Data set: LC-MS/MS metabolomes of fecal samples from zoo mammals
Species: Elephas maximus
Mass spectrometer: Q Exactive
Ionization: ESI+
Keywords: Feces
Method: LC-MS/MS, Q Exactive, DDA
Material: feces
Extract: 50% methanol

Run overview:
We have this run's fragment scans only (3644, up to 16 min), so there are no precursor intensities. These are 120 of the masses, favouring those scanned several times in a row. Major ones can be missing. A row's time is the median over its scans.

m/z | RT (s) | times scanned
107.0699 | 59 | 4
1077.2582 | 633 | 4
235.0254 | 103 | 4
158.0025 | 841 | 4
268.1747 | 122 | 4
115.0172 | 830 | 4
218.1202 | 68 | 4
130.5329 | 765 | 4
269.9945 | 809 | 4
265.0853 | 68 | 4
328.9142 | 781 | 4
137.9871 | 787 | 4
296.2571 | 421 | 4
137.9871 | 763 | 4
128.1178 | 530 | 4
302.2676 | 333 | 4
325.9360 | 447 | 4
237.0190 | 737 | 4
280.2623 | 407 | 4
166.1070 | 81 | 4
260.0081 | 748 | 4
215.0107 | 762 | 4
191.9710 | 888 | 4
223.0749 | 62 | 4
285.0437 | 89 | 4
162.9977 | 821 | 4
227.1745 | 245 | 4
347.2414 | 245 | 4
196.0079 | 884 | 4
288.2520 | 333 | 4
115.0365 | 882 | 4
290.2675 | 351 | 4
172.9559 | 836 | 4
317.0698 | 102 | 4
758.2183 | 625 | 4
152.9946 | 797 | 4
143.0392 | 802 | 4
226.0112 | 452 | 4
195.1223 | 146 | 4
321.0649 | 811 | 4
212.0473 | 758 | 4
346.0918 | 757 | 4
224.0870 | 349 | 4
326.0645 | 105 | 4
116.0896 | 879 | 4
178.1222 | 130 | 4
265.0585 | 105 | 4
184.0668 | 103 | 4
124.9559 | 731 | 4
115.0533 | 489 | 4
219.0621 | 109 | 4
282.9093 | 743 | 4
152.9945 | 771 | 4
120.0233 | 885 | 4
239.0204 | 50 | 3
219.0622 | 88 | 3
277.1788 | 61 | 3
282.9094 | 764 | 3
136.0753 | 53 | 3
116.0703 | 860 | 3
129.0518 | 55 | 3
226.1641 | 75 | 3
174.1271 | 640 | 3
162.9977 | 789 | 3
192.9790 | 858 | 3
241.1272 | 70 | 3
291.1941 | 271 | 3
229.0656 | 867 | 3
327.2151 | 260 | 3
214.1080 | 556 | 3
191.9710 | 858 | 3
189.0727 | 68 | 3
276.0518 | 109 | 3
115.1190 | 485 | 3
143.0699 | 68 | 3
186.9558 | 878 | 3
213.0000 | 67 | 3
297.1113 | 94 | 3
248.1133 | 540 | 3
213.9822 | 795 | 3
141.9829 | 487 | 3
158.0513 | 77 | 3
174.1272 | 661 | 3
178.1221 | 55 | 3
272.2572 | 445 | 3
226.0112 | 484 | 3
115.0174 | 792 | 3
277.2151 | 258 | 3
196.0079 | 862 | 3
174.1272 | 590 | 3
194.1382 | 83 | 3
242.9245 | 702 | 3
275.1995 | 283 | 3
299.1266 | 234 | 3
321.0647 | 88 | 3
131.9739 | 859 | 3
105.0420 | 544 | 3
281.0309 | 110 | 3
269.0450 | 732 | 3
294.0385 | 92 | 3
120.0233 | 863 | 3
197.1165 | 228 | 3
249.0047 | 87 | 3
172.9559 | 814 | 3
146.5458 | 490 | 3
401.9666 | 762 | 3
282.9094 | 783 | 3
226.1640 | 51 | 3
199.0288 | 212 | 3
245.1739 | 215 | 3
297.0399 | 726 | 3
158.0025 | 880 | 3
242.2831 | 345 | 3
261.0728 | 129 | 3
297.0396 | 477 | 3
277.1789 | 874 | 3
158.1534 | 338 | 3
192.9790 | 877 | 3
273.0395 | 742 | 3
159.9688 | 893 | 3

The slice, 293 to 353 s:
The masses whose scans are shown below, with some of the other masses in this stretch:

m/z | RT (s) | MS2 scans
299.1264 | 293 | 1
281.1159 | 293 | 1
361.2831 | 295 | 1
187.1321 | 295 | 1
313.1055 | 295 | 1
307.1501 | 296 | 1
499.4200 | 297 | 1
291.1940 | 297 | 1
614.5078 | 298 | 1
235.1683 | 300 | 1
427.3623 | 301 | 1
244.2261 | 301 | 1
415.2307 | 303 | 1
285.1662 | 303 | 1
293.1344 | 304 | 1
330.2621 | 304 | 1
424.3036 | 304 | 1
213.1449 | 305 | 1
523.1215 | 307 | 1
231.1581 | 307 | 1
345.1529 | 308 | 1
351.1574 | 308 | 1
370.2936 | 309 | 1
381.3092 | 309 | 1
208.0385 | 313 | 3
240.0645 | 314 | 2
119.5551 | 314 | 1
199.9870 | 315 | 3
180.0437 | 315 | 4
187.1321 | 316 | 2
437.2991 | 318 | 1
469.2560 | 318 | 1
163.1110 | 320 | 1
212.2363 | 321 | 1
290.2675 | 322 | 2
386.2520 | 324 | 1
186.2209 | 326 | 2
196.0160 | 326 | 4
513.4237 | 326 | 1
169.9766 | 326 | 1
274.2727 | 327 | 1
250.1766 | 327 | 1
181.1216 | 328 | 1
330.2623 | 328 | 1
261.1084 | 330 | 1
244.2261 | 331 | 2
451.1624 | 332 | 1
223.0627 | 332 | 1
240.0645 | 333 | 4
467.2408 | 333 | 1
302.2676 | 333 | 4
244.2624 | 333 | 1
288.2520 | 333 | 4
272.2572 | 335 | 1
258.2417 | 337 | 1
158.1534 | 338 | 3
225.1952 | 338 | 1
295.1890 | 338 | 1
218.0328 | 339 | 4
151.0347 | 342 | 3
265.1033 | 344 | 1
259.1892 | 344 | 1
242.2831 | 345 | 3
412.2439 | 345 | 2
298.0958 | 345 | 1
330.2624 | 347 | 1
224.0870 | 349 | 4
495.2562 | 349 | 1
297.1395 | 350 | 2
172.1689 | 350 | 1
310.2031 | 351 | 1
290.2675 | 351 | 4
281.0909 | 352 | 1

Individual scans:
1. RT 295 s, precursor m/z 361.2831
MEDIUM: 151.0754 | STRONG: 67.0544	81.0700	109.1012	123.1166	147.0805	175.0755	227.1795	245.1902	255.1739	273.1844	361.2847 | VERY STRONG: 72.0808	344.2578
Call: Composition C22H37N2O2+; not identified further. (p = 0.99).
Peaks:
- 67.0544 C5H7+
- 72.0808 C4H10N+
- 81.0700 C6H9+
- 109.1012 C8H13+
- 123.1166 C9H15+
- 147.0805 C10H11O+
- 151.0754 C9H11O2+
- 175.0755 C11H11O2+
- 227.1795 C17H23+
- 245.1902 C17H25O+
- 273.1844 C18H25O2+ loss of C4H12N2
- 344.2578 C22H34NO2+ loss of NH3
- 361.2847 C22H37N2O2+ precursor

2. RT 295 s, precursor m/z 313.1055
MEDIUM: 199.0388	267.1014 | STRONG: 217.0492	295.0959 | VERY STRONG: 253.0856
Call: Composition C18H17O5+; not identified further. (p = 1.00).
Peaks:
- 199.0388 C12H7O3+
- 217.0492 C12H9O4+ loss of C6H8O
- 253.0856 C16H13O3+ loss of C2H4O2
- 267.1014 C17H15O3+ loss of CH2O2
- 295.0959 C18H15O4+ loss of H2O

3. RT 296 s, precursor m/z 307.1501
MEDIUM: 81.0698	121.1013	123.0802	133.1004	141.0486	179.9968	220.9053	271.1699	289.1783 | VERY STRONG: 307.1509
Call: Best ion formula, uncertain: C15H24NaO5+.

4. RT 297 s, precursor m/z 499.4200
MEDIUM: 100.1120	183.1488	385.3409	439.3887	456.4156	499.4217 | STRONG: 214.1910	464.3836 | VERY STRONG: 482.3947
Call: Likely formula C27H54N4O4 ([M+H]+, ion C27H55N4O4+). (p = 0.95). Class: Fatty Acyls.
Chance of each structure for C27H54N4O4 [M+H]+:
- NC(=O)NCCCCNCCCCCCNC(=O)CCCCCCCCCCCCCCC(=O)O (in silico), p=21%
- other, p=79%
Peaks:
- 100.1120 C6H14N+
- 183.1488 C10H19N2O+
- 214.1910 C11H24N3O+
- 439.3887 C26H51N2O3+ loss of CH4N2O
- 456.4156 C26H54N3O3+ loss of HNCO
- 464.3836 C27H50N3O3+ loss of H2O + NH3
- 482.3947 C27H52N3O4+ loss of NH3
- 499.4217 C27H55N4O4+ precursor

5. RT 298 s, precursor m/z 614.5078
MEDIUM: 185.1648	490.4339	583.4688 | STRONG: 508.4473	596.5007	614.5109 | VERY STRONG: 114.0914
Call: Ranked ion formulas (unconfirmed): C34H68N3O6+, score 0.32. Neutral losses: H2O to 596.5007, CH5N to 583.4688. Small ions: 114.0914 C6H12NO+.

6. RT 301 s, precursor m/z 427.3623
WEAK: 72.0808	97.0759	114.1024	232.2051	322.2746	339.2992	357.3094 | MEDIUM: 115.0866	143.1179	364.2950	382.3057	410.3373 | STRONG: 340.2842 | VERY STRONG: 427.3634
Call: Best ion formula, uncertain: C23H47N4O3+. (p = 0.85).
Peaks:
- 72.0808 C4H10N+
- 97.0759 C5H9N2+
- 114.1024 C5H12N3+
- 115.0866 C5H11N2O+
- 143.1179 C7H15N2O+
- 232.2051 C16H26N+
- 322.2746 C20H36NO2+
- 340.2842 C20H38NO3+ loss of C3H9N3
- 364.2950 C21H38N3O2+
- 382.3057 C21H40N3O3+ loss of C2H7N
- 410.3373 C23H44N3O3+ loss of NH3
- 427.3634 C23H47N4O3+ precursor

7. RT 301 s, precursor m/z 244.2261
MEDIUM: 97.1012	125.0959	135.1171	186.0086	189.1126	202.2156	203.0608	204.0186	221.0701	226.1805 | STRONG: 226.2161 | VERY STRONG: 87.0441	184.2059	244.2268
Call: Likely formula C14H29NO2 ([M+H]+, ion C14H30NO2+). (p = 0.97).
Peaks:
- 87.0441 C4H7O2+
- 97.1012 C7H13+
- 125.0959 C8H13O+
- 184.2059 C12H26N+ loss of C2H4O2
- 202.2156 C12H28NO+ loss of C2H2O
- 226.2161 C14H28NO+ loss of H2O
- 244.2268 C14H30NO2+ precursor

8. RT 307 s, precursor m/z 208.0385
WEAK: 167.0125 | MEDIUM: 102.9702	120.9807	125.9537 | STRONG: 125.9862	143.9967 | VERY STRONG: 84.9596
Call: Reads as calcium adduct ion (CaC7H10N3O2+). (p = 0.80)

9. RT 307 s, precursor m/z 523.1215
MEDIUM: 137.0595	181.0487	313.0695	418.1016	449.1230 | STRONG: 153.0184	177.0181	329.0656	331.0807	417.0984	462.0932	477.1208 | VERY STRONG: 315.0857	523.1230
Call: Likely formula C27H22O11 ([M+H]+, ion C27H23O11+). (p = 0.92).
Peaks:
- 137.0595 C8H9O2+
- 153.0184 C7H5O4+
- 177.0181 C9H5O4+
- 181.0487 C9H9O4+
- 315.0857 C17H15O6+
- 329.0656 C17H13O7+
- 331.0807 C17H15O7+
- 449.1230 C25H21O8+ loss of C2H2O3
- 462.0932 C25H18O9+•
- 523.1230 C27H23O11+ precursor

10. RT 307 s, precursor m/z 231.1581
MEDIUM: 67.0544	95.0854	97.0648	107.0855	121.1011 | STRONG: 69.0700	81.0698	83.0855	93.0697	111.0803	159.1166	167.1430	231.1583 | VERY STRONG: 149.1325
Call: Dodecanedioic acid, C12H22O4, [M+H]+, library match (level 2). SMILES O=C(O)CCCCCCCCCCC(=O)O Shorthand FA 12:1;O2. Chain isomers are possible.
Peaks:
- 67.0544 C5H7+
- 69.0700 C5H9+
- 81.0698 C6H9+
- 83.0855 C6H11+
- 93.0697 C7H9+
- 95.0854 C7H11+
- 97.0648 C6H9O+
- 107.0855 C8H11+
- 111.0803 C7H11O+
- 121.1011 C9H13+
- 149.1325 C11H17+
- 159.1166 C12H15+
- 167.1430 C11H19O+ loss of CH2O2 + H2O
- 231.1583 C12H23O4+ precursor

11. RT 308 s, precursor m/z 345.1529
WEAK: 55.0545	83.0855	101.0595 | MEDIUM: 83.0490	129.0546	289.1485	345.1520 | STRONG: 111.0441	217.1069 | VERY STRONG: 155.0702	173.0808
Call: Composition C16H25O8+; not identified further. (p = 0.92).
Peaks:
- 83.0490 C5H7O+
- 111.0441 C6H7O2+
- 129.0546 C6H9O3+
- 155.0702 C8H11O3+
- 173.0808 C8H13O4+
- 217.1069 C10H17O5+
- 345.1520 C16H25O8+ precursor

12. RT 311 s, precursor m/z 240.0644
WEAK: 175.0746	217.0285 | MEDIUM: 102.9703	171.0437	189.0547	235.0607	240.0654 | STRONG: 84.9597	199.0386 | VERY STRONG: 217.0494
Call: Reads as calcium adduct ion (CaC8H14N3O3+). (p = 0.84)

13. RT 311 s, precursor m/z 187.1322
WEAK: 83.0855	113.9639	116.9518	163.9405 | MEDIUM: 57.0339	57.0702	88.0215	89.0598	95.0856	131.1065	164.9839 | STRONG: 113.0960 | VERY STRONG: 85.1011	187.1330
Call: [M+H-H2O]+ of C10H20O4; best candidate, uncertain: [(2R)-2,3-dihydroxypropyl] heptanoate, CCCCCCC(=O)OCC(O)CO. (p = 0.50).
Chance of each structure for C10H20O4 [M+H-H2O]+:
- [(2R)-2,3-dihydroxypropyl] heptanoate, CCCCCCC(=O)OCC(O)CO, p=50%
- 1,3-dihydroxypropan-2-yl heptanoate, CCCCCCC(=O)OC(CO)CO, p=5%
- other, p=45%
Peaks:
- 57.0339 C3H5O+
- 57.0702 C4H9+
- 83.0855 C6H11+
- 85.1011 C6H13+
- 89.0598 C4H9O2+ loss of C6H10O
- 95.0856 C7H11+ loss of C3H8O3
- 113.0960 C7H13O+ loss of C3H6O2
- 131.1065 C7H15O2+ loss of C3H4O
- 187.1330 C10H19O3+ precursor

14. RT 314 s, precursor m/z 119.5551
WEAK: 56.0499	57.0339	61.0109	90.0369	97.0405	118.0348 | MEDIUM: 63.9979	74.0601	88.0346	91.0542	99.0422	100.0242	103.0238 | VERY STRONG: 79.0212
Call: No confident match or formula.

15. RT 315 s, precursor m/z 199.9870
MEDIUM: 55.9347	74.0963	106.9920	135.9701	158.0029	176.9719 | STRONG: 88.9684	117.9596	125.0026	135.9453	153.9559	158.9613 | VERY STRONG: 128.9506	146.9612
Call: Reads as inorganic or metal-containing ion. (p = 0.80)

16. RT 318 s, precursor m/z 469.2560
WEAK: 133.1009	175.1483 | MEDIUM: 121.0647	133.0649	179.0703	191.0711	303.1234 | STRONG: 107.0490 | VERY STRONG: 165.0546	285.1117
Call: Ranked ion formulas (unconfirmed): C28H37O6+, score 0.69. Under C28H37O6+: assigned ions: 303.1234 C17H19O5+, 285.1117 C17H17O4+, 191.0711 C11H11O3+, 179.0703 C10H11O3+, 165.0546 C9H9O3+, 133.0649 C9H9O+, 121.0647 C8H9O+, 107.0490 C7H7O+.

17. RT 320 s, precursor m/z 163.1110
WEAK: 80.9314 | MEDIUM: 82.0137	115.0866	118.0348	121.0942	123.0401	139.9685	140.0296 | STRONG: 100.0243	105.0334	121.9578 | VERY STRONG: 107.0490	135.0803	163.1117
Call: Best ion formula, uncertain: C11H15O+. (p = 0.68).
Peaks:
- 105.0334 C7H5O+ loss of C4H10
- 107.0490 C7H7O+ loss of C4H8
- 135.0803 C9H11O+ loss of C2H4
- 163.1117 C11H15O+ precursor

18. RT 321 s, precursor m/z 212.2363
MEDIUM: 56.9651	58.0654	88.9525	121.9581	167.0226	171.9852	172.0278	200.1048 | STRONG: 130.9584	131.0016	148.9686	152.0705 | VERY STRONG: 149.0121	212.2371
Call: Small ions: 58.0654 C3H8N+.

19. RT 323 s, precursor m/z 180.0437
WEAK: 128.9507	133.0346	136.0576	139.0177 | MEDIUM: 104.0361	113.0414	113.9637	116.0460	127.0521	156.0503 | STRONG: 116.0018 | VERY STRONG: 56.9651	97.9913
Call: Reads as calcium adduct ion (CaC6H10N3O+). (p = 0.94)

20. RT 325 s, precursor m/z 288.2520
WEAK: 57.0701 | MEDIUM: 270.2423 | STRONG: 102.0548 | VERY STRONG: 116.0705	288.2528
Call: [M+H]+ of C16H33NO3; probably 2-(dodecylamino)-3-hydroxybutanoic acid, CCCCCCCCCCCCNC(C(=O)O)C(C)O or a near isomer. (p = 0.78).
Chance of each structure for C16H33NO3 [M+H]+:
- 2-(dodecylamino)-3-hydroxybutanoic acid, CCCCCCCCCCCCNC(C(=O)O)C(C)O, p=35%
- 3-[2-hydroxydodecyl(methyl)amino]propanoic acid, CCCCCCCCCCC(O)CN(C)CCC(=O)O, p=6%
- other, p=59%
Peaks:
- 102.0548 C4H8NO2+
- 116.0705 C5H10NO2+
- 270.2423 C16H32NO2+ loss of H2O
- 288.2528 C16H34NO3+ precursor

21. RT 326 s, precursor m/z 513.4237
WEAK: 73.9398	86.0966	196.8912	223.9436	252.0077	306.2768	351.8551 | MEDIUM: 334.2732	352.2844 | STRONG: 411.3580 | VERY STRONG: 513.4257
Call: Ranked ion formulas (unconfirmed): C29H57N2O5+, score 0.27. Small ions: 86.0966 C5H12N+.

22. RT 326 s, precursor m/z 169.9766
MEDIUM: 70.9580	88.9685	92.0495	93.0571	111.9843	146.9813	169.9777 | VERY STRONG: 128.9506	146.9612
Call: Reads as inorganic or metal-containing ion. (p = 0.80)

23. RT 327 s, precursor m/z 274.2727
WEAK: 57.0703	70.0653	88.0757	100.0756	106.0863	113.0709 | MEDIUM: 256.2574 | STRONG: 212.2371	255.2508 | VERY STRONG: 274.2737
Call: Likely formula C16H35NO2 ([M+H]+, ion C16H36NO2+).

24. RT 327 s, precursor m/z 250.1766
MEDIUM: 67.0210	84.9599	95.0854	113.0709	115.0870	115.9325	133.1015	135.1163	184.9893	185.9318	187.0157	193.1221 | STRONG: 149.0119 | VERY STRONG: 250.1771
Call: Composition C13H25NNaO2+; not identified further. This ion alone may not settle the call.

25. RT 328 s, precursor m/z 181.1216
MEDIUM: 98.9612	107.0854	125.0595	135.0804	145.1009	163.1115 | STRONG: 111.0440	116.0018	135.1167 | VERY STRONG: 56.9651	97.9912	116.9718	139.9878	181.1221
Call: Composition C11H17O2+; not identified further. Some main peaks are unassigned, so the spectrum may be mixed.

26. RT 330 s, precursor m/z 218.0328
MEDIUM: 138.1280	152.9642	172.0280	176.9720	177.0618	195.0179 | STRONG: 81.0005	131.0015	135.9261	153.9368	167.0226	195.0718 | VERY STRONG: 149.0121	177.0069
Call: Reads as metal adduct ion. A better scan would help confirm this. (p = 0.82)

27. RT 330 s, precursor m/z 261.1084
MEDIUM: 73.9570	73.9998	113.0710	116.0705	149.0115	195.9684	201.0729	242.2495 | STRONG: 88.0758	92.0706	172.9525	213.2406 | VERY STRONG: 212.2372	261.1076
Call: Small ions: 116.0705 C5H10NO2+, 113.0710 C5H9N2O+, 92.0706 C3H10NO2+, 88.0758 C4H10NO+.

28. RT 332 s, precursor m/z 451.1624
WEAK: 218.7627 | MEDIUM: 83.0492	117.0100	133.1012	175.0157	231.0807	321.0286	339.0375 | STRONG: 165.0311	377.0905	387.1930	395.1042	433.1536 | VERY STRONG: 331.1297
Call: Ranked ion formulas (unconfirmed): C25H29ClNaO4+, score 0.10. Neutral losses: H2O to 433.1536. Small ions: 133.1012 C10H13+, 83.0492 C5H7O+.

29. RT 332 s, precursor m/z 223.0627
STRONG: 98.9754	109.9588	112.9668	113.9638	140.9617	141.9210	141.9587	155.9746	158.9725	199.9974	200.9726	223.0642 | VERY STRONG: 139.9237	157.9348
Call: Reads as inorganic or metal-containing ion. A better scan would help confirm this. (p = 0.78)

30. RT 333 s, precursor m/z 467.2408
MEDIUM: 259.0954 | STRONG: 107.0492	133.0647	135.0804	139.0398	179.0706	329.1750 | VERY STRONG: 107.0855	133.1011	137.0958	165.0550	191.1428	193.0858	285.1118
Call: Best ion formula, uncertain: C28H35O6+. (p = 0.63).
Peaks:
- 107.0492 C7H7O+
- 107.0855 C8H11+
- 133.0647 C9H9O+
- 133.1011 C10H13+
- 135.0804 C9H11O+
- 137.0958 C9H13O+
- 139.0398 C7H7O3+
- 165.0550 C9H9O3+
- 179.0706 C10H11O3+
- 191.1428 C13H19O+
- 193.0858 C11H13O3+
- 259.0954 C15H15O4+
- 285.1118 C17H17O4+
- 329.1750 C20H25O4+

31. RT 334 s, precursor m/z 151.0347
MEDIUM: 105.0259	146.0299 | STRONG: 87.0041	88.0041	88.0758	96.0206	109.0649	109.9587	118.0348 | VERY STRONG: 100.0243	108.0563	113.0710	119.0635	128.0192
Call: No annotation.

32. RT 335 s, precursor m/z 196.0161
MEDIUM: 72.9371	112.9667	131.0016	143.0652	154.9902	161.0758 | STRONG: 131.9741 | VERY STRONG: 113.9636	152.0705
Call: Reads as iron adduct ion (FeC6H10N3O+). (p = 0.86)

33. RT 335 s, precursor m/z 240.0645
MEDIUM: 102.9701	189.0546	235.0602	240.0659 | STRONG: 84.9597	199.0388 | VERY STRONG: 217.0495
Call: Reads as calcium adduct ion (CaC8H14N3O3+). (p = 0.84)

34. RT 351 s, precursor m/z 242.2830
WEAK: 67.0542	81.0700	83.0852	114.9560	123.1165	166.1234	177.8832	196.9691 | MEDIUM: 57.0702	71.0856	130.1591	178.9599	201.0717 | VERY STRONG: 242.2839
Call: Composition C16H36N+; not identified further.

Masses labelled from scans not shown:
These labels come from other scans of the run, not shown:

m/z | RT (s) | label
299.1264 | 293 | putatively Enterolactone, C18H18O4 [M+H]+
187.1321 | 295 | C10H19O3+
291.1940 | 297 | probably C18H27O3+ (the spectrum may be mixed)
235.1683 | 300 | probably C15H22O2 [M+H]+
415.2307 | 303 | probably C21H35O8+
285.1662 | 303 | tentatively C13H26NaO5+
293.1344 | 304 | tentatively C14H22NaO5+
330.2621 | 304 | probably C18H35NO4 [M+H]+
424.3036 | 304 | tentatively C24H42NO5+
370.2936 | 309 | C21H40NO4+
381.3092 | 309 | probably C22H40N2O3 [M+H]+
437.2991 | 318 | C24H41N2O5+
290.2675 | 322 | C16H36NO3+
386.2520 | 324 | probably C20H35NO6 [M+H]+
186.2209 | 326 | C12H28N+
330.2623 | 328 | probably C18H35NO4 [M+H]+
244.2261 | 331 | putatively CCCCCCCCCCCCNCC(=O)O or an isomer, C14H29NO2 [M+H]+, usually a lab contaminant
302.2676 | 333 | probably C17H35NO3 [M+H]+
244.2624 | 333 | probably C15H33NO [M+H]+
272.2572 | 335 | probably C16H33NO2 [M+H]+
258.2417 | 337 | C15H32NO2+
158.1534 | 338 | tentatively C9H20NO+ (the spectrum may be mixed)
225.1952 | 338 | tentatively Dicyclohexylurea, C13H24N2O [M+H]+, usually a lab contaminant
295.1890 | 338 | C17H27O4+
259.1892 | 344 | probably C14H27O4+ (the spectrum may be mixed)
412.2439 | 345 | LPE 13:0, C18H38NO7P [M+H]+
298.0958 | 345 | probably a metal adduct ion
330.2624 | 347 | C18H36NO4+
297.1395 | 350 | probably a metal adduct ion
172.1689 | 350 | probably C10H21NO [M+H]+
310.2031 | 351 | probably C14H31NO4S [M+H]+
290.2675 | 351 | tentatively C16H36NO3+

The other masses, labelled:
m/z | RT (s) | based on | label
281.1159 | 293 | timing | probably [M+H-H2O]+ of the molecule that gives 299.1264 (putatively Enterolactone)
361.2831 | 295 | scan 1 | C22H37N2O2+
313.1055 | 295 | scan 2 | C18H17O5+
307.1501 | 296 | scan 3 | tentatively C15H24NaO5+
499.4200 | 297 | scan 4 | probably C27H54N4O4 [M+H]+
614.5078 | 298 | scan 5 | unassigned
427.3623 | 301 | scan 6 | tentatively C23H47N4O3+
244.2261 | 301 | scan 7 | probably C14H29NO2 [M+H]+
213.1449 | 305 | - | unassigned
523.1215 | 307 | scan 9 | probably C27H22O11 [M+H]+
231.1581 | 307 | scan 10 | putatively Dodecanedioic acid or an isomer, C12H22O4 [M+H]+
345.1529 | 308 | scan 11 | C16H25O8+
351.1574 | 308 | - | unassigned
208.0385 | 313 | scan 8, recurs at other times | probably a calcium adduct ion (perhaps background, or a peak's tail)
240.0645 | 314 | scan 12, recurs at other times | probably a calcium adduct ion (perhaps background, or a peak's tail)
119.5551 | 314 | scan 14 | unassigned
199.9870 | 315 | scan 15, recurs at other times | probably an inorganic or metal-containing ion (perhaps background, or a peak's tail)
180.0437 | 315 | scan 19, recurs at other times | probably a calcium adduct ion (perhaps background, or a peak's tail)
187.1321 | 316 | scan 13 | tentatively [(2R)-2,3-dihydroxypropyl] heptanoate, C10H20O4 [M+H-H2O]+
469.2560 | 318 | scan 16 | unassigned
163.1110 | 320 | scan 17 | tentatively C11H15O+
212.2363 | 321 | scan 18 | unassigned
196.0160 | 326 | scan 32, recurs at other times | probably an iron adduct ion (perhaps background, or a peak's tail)
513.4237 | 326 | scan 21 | unassigned
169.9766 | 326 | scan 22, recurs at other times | probably an inorganic or metal-containing ion (perhaps background, or a peak's tail)
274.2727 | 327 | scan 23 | probably C16H35NO2 [M+H]+
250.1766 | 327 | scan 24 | probably C13H25NNaO2+
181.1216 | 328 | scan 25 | probably C11H17O2+ (the spectrum may be mixed)
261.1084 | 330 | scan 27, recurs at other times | unassigned (perhaps background, or a peak's tail)
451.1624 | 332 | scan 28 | unassigned
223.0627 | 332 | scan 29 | probably an inorganic or metal-containing ion
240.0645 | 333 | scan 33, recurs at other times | probably a calcium adduct ion (perhaps background, or a peak's tail)
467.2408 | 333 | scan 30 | tentatively C28H35O6+
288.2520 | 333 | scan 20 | likely 2-(dodecylamino)-3-hydroxybutanoic acid or an isomer, C16H33NO3 [M+H]+
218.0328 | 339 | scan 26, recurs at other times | probably a metal adduct ion (perhaps background, or a peak's tail)
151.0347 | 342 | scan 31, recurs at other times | unassigned (perhaps background, or a peak's tail)
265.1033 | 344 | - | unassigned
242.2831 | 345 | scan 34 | probably C16H36N+
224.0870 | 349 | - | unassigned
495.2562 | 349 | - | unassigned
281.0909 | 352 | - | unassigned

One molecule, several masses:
- At 293 s, 2 masses probably come from one molecule, putatively Enterolactone (C18H18O4): 299.1264 [M+H]+ and 281.1159 [M+H-H2O]+.